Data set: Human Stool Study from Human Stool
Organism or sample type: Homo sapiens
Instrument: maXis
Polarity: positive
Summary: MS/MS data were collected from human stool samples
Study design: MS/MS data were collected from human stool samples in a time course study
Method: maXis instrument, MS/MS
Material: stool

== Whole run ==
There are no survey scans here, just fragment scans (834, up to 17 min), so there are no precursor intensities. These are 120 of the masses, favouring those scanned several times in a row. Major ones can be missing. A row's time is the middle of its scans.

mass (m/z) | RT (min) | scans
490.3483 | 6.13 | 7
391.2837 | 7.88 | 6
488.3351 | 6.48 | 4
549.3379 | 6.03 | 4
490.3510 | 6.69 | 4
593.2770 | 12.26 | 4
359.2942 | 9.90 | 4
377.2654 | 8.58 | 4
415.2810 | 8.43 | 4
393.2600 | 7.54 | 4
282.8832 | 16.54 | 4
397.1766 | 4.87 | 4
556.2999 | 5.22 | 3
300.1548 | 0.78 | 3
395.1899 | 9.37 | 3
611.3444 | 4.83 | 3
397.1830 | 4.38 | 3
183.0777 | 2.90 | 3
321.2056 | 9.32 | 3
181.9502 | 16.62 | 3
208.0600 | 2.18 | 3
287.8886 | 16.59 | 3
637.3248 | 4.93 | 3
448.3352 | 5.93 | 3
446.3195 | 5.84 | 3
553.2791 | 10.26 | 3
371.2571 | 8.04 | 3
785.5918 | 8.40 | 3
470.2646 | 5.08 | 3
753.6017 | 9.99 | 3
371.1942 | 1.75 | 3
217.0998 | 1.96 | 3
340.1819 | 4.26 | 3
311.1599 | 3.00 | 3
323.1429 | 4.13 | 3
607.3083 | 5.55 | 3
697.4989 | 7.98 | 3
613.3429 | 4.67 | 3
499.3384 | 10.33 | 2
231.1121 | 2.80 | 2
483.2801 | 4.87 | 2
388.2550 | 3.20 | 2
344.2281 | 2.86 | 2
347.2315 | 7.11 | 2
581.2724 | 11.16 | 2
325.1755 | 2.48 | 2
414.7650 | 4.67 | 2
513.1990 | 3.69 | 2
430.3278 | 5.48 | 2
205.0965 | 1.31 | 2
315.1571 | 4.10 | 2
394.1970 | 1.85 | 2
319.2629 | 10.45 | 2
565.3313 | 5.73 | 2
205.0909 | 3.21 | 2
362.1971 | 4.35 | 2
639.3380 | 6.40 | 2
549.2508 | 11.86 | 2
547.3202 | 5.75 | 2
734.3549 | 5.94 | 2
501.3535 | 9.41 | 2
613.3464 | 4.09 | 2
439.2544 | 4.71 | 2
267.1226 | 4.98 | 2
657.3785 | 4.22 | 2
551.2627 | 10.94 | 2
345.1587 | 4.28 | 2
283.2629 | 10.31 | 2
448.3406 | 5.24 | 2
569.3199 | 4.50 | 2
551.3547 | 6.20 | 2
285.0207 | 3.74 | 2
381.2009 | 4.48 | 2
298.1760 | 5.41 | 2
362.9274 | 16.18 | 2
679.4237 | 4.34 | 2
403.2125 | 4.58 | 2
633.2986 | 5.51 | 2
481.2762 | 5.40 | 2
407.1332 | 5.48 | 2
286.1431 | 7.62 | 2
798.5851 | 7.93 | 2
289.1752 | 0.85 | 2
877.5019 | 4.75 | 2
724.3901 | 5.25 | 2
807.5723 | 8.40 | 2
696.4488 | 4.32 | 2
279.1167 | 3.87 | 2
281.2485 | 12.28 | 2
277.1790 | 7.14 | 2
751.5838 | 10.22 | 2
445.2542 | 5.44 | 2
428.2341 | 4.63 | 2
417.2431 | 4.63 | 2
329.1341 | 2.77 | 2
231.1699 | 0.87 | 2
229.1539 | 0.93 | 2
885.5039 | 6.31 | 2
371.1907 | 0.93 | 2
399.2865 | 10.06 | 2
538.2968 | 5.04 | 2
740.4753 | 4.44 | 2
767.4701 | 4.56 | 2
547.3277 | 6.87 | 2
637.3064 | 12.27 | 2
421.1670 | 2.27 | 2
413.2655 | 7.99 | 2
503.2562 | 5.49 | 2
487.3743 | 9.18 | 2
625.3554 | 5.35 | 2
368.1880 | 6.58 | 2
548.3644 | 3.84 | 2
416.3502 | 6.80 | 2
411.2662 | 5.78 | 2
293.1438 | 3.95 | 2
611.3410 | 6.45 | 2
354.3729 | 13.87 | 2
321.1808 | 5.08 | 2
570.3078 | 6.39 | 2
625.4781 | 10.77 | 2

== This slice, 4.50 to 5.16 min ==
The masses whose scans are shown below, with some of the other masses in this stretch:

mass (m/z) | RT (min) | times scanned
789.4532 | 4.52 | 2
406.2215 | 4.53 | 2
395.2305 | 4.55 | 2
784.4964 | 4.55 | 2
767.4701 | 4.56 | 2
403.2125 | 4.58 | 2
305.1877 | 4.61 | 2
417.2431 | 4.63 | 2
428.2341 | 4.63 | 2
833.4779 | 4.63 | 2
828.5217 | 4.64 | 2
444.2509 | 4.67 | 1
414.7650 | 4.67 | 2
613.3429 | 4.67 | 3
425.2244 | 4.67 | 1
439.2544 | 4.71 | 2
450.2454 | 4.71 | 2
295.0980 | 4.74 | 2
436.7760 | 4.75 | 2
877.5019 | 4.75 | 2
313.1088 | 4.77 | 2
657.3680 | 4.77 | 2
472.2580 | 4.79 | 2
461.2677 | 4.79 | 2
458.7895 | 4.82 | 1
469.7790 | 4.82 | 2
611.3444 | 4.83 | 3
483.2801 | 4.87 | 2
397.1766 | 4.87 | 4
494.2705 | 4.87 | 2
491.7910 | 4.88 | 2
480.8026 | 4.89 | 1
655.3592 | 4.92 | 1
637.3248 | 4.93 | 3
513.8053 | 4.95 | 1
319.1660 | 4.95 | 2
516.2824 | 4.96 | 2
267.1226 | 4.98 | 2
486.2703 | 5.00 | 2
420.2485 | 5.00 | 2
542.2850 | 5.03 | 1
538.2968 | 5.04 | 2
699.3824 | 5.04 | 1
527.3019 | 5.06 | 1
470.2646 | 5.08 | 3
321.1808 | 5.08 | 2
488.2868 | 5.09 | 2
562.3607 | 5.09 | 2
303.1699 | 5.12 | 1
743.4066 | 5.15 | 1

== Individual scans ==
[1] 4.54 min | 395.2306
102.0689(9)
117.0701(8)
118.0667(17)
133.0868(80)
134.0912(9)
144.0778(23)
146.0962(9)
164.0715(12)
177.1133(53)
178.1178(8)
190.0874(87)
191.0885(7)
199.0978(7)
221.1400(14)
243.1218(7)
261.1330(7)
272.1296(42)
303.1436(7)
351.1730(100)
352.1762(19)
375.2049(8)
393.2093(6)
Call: Low-mass fragments fit 146.0962 C10H12N+, 117.0701 C9H9+.

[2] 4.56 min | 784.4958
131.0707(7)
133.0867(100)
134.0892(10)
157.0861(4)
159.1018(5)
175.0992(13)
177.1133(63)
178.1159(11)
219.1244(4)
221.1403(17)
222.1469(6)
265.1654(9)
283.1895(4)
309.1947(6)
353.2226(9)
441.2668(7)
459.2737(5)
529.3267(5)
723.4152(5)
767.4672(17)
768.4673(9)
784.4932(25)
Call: Precursor loses NH3 to 767.4672. Low-mass fragments fit 131.0707 C6H11O3+.

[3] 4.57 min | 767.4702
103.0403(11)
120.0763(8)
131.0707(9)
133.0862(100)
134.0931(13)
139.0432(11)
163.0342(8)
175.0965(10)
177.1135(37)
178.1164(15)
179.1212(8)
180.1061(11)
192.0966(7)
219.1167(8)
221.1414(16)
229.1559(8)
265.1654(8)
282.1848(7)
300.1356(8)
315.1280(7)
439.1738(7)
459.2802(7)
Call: Low-mass fragments fit 133.0862 C6H13O3+, 131.0707 C6H11O3+.

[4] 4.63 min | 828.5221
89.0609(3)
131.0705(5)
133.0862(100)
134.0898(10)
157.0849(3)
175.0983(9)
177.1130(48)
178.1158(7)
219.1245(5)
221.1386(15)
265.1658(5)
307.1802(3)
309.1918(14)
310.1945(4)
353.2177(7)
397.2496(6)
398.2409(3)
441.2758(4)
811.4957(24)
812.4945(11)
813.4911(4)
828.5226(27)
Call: Precursor loses NH3 to 811.4957. Low-mass fragments fit 133.0862 C6H13O3+, 131.0705 C6H11O3+.

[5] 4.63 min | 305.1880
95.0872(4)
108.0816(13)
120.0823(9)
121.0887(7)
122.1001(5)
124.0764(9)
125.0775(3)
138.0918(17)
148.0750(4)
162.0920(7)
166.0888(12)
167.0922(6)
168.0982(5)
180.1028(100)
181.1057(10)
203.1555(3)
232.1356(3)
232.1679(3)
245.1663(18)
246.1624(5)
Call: Precursor loses C2H4O2 to 245.1663. Low-mass fragments fit 138.0918 C8H12NO+.

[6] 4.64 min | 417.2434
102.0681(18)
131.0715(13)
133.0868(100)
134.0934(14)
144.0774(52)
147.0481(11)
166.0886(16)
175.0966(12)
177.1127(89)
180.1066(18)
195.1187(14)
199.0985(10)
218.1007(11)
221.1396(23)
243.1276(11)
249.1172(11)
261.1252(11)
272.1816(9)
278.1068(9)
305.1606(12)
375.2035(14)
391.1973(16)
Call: Unassigned.

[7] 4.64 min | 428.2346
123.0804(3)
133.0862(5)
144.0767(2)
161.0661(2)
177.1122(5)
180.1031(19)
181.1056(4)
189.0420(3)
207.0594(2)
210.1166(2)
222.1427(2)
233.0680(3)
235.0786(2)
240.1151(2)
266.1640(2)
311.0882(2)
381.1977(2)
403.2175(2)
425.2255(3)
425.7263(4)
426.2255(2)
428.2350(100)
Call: Low-mass fragments fit 133.0862 C6H13O3+, 123.0804 C8H11O+.

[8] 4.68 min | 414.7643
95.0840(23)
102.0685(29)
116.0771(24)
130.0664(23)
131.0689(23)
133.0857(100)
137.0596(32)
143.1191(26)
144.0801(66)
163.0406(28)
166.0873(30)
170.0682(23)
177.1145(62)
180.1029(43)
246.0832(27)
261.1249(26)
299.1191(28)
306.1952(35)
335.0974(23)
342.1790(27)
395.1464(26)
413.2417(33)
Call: Low-mass fragments fit 144.0801 C10H10N+, 133.0857 C6H13O3+.

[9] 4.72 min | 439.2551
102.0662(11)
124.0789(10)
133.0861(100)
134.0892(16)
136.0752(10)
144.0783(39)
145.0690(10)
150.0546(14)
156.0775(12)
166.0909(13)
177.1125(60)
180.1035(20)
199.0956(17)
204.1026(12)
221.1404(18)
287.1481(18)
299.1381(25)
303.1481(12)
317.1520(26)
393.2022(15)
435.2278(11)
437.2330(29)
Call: Low-mass fragments fit 133.0861 C6H13O3+.

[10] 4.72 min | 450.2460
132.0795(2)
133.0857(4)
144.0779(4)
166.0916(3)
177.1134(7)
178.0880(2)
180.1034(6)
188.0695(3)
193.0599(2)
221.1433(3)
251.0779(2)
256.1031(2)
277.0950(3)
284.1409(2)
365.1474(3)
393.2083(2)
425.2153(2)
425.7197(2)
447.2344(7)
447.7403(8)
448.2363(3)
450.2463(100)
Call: Low-mass fragments fit 133.0857 C6H13O3+, 132.0795 C9H10N+.

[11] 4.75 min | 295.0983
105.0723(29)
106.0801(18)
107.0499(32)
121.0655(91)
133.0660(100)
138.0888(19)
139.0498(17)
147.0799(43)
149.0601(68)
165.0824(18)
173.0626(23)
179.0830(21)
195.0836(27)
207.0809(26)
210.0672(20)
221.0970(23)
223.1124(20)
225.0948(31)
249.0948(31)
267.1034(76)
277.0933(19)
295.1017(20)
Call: Precursor loses CO to 267.1034, C2H2O3 to 221.0970.

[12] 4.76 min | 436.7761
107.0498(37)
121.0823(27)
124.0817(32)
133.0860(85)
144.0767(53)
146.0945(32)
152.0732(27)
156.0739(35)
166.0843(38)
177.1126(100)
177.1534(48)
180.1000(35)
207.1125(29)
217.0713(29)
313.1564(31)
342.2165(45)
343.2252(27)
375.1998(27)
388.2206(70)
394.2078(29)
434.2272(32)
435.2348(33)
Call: Low-mass fragments fit 133.0860 C6H13O3+, 107.0498 C7H7O+.

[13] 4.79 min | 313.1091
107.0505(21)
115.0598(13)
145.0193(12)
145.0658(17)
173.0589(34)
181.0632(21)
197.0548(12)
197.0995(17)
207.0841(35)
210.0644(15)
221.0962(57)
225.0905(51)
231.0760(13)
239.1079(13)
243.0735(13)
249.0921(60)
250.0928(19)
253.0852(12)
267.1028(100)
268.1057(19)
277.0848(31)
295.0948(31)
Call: Precursor loses CH2O2 to 267.1028, CH2O2 + H2O to 249.0921, C2H2O3 to 239.1079.

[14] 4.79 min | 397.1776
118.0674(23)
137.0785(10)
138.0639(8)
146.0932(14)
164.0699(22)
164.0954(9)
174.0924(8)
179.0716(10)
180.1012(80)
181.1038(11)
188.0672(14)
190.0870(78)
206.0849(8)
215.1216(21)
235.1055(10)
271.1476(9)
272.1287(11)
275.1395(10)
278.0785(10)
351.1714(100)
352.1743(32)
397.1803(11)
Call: Best ion formula, uncertain: C19H29N2O5S+. (p = 0.53).
Peaks: m/z 397.1803 C19H29N2O5S+ precursor; m/z 351.1714 C18H27N2O3S+ (loss of CH2O2); m/z 275.1395 C15H19N2O3+; m/z 271.1476 C13H23N2O2S+; m/z 235.1055 C12H15N2O3+; m/z 215.1216 C10H19N2OS+; m/z 206.0849 C8H16NO3S+; m/z 180.1012 C10H14NO2+; m/z 164.0699 C9H10NO2+; m/z 118.0674 C5H12NS+

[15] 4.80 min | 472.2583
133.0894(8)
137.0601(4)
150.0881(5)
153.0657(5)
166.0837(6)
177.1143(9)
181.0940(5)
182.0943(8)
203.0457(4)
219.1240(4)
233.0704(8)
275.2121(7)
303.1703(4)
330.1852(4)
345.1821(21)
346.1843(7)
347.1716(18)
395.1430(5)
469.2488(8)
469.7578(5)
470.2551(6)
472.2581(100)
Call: Low-mass fragments fit 137.0601 C8H9O2+.

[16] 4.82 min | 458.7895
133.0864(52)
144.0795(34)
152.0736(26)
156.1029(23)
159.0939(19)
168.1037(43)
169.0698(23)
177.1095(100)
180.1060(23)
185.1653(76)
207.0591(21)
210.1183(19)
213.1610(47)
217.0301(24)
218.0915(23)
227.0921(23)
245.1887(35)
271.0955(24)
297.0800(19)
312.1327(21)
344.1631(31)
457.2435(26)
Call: Low-mass fragments fit 144.0795 C10H10N+, 133.0864 C6H13O3+.

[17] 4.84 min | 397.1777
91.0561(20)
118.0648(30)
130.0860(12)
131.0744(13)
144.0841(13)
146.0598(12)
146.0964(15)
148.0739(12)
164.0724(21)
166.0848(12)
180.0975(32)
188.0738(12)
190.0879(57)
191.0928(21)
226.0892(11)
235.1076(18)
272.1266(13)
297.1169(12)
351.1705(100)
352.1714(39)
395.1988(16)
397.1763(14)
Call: Ion formula C22H25N2O5+; adduct and structure open. This scan alone may not settle the call.

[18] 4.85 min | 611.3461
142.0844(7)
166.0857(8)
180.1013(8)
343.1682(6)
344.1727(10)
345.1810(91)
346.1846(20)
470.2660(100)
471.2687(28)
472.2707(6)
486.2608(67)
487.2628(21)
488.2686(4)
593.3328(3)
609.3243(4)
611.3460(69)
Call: Candidate ion formulas, none certain: C30H51N4O7S+ 0.18.

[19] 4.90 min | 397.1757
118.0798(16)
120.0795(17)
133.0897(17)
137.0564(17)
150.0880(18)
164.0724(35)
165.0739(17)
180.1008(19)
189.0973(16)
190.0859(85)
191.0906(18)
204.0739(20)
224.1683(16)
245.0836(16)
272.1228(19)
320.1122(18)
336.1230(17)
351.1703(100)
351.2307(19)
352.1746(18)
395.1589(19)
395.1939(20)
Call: [M+H]+ of C22H24N2O5; probably Benazeprilat, O=C(O)CN1C(=O)C(NC(CCc2ccccc2)C(=O)O)CCc2ccccc21 or a near isomer. (p = 0.80). Class: Carboxylic acids and derivatives.
Peaks: m/z 351.1703 C21H23N2O3+ (loss of CH2O2); m/z 336.1230 C20H18NO4+ (loss of C2H7NO); m/z 245.0836 C17H11NO+•; m/z 190.0859 C11H12NO2+; m/z 180.1008 C10H14NO2+; m/z 120.0795 C8H10N+

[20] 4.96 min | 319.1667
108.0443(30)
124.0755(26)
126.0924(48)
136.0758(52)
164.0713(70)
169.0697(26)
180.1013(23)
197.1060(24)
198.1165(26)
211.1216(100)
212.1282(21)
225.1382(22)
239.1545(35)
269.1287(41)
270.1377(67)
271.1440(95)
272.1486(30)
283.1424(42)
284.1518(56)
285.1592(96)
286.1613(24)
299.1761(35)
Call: Low-mass fragments fit 136.0758 C8H10NO+, 124.0755 C7H10NO+, 108.0443 C6H6NO+.

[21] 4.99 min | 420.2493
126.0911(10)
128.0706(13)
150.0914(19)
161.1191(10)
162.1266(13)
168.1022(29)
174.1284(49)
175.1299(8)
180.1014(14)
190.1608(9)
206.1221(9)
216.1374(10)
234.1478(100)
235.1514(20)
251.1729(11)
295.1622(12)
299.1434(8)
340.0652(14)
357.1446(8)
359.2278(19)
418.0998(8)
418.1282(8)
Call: Best ion formula, uncertain: C22H34N3O5+. This scan alone may not settle the call. (p = 0.74).
Peaks: m/z 295.1622 C15H23N2O4+; m/z 251.1729 C14H23N2O2+; m/z 234.1478 C14H20NO2+; m/z 216.1374 C14H18NO+; m/z 180.1014 C10H14NO2+; m/z 168.1022 C9H14NO2+; m/z 162.1266 C11H16N+; m/z 161.1191 C11H15N+•; m/z 150.0914 C9H12NO+; m/z 128.0706 C6H10NO2+; m/z 126.0911 C7H12NO+

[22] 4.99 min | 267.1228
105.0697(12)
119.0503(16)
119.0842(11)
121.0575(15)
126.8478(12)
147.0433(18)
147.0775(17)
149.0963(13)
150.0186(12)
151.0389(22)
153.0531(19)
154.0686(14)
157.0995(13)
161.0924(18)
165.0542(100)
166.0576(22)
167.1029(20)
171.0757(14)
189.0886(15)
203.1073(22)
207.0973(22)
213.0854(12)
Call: Likely formula C14H18O5 ([M+H]+, ion C14H19O5+). Some main peaks are unassigned, so the spectrum may be mixed.

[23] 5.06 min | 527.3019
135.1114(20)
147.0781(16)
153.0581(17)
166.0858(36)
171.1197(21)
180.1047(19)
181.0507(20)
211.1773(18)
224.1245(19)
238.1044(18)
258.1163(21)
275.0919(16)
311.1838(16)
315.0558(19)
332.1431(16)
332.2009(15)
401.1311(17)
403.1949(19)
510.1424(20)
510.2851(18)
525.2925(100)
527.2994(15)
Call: Low-mass fragments fit 135.1114 C5H15N2O2+.

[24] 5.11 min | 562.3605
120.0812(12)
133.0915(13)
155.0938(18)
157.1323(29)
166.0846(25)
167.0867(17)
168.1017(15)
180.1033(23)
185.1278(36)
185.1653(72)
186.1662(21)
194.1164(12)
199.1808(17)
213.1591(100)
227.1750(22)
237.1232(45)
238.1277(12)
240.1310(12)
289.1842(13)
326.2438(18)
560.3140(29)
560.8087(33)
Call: Likely formula C29H47N5O6 ([M+H]+, ion C29H48N5O6+). (p = 0.91). Class: Polypeptides. This scan alone may not settle the call.
Peaks: m/z 326.2438 C17H32N3O3+; m/z 289.1842 C12H25N4O4+; m/z 237.1232 C12H17N2O3+; m/z 227.1750 C12H23N2O2+; m/z 213.1591 C11H21N2O2+; m/z 199.1808 C11H23N2O+; m/z 194.1164 C11H16NO2+; m/z 185.1653 C10H21N2O+; m/z 185.1278 C9H17N2O2+; m/z 168.1017 C9H14NO2+; m/z 157.1323 C8H17N2O+; m/z 120.0812 C8H10N+

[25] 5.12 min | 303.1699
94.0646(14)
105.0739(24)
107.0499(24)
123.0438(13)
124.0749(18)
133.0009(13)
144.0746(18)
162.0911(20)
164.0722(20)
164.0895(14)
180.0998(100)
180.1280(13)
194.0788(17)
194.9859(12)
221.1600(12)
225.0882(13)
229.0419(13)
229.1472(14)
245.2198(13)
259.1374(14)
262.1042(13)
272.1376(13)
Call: Best ion formula, uncertain: C17H23N2O3+. This scan alone may not settle the call. Some main peaks are unassigned, so the spectrum may be mixed.

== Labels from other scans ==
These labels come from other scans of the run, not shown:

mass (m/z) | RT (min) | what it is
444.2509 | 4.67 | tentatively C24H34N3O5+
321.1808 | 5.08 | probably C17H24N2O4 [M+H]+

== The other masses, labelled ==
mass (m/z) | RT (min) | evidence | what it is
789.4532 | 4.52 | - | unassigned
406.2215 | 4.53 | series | likely a PEG-type polymer or detergent, in a series 44.026 Da apart in neutral mass
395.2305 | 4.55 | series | likely a PEG-type polymer or detergent, in a series 44.026 Da apart in neutral mass
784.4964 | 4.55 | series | likely a PEG-type polymer or detergent, in a series 44.026 Da apart in neutral mass
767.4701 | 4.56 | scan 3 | unassigned
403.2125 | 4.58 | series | likely a PEG-type polymer or detergent, in a series 44.026 Da apart in neutral mass
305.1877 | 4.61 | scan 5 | unassigned
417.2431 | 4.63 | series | likely a PEG-type polymer or detergent, in a series 44.026 Da apart in neutral mass
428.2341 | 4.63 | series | likely a PEG-type polymer or detergent, in a series 44.026 Da apart in neutral mass
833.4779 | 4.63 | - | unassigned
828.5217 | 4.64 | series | likely a PEG-type polymer or detergent, in a series 44.026 Da apart in neutral mass
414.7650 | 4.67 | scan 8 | unassigned
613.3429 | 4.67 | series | likely a PEG-type polymer or detergent, in a series 44.026 Da apart in neutral mass
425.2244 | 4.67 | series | likely a PEG-type polymer or detergent, in a series 44.026 Da apart in neutral mass
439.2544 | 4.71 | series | likely a PEG-type polymer or detergent, in a series 44.026 Da apart in neutral mass
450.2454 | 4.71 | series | likely a PEG-type polymer or detergent, in a series 44.026 Da apart in neutral mass
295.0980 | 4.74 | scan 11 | unassigned
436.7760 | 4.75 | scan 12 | unassigned
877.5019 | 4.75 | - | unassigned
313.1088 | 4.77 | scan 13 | unassigned
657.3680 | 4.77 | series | likely a PEG-type polymer or detergent, in a series 44.026 Da apart in neutral mass
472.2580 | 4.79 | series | likely a PEG-type polymer or detergent, in a series 44.026 Da apart in neutral mass
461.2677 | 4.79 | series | likely a PEG-type polymer or detergent, in a series 44.026 Da apart in neutral mass
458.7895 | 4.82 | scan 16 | unassigned
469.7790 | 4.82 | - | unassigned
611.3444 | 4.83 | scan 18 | unassigned
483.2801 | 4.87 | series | likely a PEG-type polymer or detergent, in a series 44.026 Da apart in neutral mass
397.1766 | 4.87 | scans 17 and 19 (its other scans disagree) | likely Benazeprilat or an isomer, C22H24N2O5 [M+H]+
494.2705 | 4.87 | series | likely a PEG-type polymer or detergent, in a series 44.026 Da apart in neutral mass
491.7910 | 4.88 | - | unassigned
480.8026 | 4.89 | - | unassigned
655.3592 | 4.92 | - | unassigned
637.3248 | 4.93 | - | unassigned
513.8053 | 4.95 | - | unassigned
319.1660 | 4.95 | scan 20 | unassigned
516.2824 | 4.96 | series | likely a PEG-type polymer or detergent, in a series 44.026 Da apart in neutral mass
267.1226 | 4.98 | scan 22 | probably C14H18O5 [M+H]+ (the spectrum may be mixed)
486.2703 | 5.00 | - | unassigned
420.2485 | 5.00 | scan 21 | tentatively C22H34N3O5+
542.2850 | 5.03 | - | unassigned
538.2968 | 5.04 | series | likely a PEG-type polymer or detergent, in a series 44.026 Da apart in neutral mass
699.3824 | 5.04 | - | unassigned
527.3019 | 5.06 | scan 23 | unassigned
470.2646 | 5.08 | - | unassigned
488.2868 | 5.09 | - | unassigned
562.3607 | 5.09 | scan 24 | probably C29H47N5O6 [M+H]+
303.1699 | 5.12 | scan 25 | tentatively C17H23N2O3+ (the spectrum may be mixed)
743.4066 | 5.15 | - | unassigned